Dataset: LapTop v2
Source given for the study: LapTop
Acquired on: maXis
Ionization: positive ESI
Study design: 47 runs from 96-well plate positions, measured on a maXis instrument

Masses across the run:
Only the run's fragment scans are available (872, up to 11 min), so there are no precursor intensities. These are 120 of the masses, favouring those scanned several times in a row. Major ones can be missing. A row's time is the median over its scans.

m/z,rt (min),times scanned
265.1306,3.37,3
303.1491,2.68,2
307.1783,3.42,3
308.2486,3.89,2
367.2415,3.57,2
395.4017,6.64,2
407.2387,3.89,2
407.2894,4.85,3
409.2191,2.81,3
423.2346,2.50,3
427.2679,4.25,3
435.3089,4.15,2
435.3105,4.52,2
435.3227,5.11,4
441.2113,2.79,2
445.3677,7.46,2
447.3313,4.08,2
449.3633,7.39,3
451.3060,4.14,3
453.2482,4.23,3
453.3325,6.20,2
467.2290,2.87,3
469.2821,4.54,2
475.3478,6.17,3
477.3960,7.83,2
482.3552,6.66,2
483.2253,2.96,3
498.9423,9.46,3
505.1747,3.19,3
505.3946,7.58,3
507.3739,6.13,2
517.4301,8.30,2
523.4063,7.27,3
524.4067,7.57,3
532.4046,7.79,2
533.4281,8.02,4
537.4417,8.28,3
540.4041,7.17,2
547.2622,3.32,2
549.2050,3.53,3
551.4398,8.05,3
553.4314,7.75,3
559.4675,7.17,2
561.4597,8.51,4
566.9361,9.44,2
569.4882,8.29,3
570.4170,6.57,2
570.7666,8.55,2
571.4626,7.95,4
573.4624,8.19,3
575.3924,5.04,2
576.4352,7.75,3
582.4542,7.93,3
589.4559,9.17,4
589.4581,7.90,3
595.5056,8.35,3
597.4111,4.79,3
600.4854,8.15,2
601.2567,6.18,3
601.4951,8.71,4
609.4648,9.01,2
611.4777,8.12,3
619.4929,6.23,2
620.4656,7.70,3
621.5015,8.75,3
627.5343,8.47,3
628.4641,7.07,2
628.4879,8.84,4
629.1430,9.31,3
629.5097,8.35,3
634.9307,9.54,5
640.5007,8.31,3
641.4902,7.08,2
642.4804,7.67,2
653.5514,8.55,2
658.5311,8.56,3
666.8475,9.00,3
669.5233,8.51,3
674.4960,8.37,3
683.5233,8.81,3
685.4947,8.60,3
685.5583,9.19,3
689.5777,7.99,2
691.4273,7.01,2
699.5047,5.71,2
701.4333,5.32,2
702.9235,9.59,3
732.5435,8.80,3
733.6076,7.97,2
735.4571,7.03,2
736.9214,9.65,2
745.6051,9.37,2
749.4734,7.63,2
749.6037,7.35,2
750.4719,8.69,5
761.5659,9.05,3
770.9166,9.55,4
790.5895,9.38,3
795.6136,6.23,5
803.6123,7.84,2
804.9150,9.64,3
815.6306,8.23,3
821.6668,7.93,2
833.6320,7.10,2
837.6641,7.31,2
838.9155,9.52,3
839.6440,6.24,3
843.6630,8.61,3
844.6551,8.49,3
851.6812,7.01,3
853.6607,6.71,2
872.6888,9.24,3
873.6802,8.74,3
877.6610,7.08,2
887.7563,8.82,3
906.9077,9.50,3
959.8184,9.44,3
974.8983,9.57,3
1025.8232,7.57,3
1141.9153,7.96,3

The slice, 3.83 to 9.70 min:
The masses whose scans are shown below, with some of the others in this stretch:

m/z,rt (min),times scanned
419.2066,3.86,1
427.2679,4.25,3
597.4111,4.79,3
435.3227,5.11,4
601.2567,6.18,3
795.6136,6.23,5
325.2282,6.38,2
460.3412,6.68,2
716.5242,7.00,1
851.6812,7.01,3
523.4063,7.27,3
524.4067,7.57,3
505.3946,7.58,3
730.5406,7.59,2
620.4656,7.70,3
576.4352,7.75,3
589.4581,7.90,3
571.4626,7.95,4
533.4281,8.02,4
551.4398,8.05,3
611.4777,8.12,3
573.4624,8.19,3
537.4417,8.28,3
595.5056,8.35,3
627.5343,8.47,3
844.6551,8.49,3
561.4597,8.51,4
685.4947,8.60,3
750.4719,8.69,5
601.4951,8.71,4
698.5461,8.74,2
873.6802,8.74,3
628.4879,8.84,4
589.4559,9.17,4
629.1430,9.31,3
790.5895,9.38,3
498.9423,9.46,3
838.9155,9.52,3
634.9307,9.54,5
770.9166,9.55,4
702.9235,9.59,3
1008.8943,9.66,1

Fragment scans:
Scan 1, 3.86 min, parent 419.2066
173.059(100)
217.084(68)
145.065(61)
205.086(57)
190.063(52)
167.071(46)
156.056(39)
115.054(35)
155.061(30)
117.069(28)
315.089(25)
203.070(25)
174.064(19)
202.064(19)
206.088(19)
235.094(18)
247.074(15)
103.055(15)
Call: Likely calcium adduct ion: CaC17H35N2O7+.

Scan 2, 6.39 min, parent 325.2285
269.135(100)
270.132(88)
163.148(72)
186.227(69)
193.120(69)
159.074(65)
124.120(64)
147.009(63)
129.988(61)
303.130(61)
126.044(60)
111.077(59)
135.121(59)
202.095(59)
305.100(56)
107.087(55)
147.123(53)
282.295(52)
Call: Best ion formula, uncertain: C21H29N2O+. This spectrum alone may not be enough to confirm it. Some main peaks are unassigned, so the spectrum may be mixed.

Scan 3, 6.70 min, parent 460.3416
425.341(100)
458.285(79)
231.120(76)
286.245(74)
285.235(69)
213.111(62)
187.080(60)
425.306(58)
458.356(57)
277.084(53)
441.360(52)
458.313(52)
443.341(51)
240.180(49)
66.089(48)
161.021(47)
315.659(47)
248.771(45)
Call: Best ion formula, uncertain: C28H46NO4+.

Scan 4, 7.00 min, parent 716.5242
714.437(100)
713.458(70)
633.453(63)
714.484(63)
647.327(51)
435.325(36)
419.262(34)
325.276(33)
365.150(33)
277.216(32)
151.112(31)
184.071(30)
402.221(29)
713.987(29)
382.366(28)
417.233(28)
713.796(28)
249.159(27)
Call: Best ion formula, uncertain: C39H75NO8P+.

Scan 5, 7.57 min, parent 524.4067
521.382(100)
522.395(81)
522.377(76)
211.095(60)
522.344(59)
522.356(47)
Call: Best ion formula, uncertain: C27H59NO6P+.

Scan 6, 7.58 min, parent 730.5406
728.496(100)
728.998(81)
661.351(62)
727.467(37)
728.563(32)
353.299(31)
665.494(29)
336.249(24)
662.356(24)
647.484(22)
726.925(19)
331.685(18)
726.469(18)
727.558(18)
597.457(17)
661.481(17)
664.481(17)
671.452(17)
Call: Best ion formula, uncertain: C40H77NO8P+.

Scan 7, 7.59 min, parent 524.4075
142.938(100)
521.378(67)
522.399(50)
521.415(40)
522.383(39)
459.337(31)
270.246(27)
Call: Best ion formula, uncertain: C27H59NO6P+. This scan alone may not settle the call.

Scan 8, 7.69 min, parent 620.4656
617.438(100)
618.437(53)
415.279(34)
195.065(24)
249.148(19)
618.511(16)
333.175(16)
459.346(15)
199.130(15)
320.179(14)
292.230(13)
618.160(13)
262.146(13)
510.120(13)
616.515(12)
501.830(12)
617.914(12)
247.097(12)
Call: Best ion formula, uncertain: C33H67NO7P+.

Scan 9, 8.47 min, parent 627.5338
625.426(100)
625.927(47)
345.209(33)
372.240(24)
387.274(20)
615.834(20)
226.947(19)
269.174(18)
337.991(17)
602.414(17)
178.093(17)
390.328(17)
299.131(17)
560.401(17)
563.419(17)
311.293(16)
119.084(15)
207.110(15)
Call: Best ion formula, uncertain: C41H71O4+.

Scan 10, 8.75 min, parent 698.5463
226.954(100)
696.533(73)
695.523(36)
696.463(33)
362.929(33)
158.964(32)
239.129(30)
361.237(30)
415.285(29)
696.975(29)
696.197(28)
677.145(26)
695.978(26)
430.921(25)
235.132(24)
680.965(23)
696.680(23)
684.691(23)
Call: Likely inorganic or metal-containing ion.

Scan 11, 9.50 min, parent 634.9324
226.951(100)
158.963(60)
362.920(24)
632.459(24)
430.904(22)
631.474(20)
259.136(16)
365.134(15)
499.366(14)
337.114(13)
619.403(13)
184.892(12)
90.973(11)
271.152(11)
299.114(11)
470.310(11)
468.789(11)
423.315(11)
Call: Likely inorganic or metal-containing ion. This scan alone may not settle the call.

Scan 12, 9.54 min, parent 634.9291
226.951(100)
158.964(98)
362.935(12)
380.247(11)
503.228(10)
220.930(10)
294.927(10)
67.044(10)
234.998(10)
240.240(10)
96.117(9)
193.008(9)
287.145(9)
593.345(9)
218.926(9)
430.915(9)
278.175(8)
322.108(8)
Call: Likely inorganic or metal-containing ion. This scan alone may not settle the call.

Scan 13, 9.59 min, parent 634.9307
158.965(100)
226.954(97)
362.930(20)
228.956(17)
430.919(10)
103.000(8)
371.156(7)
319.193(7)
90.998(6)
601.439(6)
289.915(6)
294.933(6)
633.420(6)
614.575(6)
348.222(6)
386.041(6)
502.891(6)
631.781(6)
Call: Likely inorganic or metal-containing ion.

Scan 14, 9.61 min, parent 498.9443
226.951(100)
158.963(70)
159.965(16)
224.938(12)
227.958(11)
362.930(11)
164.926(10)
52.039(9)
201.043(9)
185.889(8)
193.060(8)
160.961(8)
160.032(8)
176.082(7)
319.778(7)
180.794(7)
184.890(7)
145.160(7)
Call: Likely inorganic or metal-containing ion.

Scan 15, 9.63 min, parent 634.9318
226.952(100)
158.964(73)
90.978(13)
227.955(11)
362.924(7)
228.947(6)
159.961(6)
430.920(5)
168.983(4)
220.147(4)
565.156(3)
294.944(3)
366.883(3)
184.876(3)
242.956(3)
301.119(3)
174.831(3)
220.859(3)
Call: Likely inorganic or metal-containing ion.

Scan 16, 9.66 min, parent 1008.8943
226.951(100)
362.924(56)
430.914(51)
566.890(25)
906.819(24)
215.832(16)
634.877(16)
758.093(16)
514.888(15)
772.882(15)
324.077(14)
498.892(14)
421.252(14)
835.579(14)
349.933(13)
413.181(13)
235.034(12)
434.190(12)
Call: Best ion formula, uncertain: C65H118NO6+. Some main peaks are unassigned, so the spectrum may be mixed.

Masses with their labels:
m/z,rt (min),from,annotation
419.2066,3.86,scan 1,probably a calcium adduct ion
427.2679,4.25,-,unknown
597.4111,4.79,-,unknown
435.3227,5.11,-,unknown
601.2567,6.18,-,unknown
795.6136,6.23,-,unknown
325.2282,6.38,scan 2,tentatively C21H29N2O+ (the spectrum may be mixed)
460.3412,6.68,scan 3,tentatively C28H46NO4+
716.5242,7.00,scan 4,tentatively C39H75NO8P+
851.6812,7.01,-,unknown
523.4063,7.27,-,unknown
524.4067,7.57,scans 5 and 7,tentatively C27H59NO6P+
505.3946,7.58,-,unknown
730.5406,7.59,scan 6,"tentatively C40H77NO8P+, in a PEG-type series, so probably a contaminant"
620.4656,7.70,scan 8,"tentatively C33H67NO7P+, in a PEG-type series, so probably a contaminant"
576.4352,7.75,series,"likely a PEG-type polymer or detergent, one of a series with steps of C2H4O"
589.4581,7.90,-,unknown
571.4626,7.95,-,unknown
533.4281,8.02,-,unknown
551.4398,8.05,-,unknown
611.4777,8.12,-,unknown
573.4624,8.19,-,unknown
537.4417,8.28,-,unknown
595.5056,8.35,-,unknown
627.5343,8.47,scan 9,tentatively C41H71O4+
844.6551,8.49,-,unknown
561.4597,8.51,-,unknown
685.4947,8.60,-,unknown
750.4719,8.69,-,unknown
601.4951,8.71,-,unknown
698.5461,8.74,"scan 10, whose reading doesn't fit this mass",unknown
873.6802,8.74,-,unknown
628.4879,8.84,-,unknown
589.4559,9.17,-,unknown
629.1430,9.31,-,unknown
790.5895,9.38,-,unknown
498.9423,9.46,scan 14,probably an inorganic or metal-containing ion
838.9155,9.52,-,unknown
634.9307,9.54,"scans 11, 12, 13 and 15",probably an inorganic or metal-containing ion
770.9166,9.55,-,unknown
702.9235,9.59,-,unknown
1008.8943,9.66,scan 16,tentatively C65H118NO6+ (the spectrum may be mixed)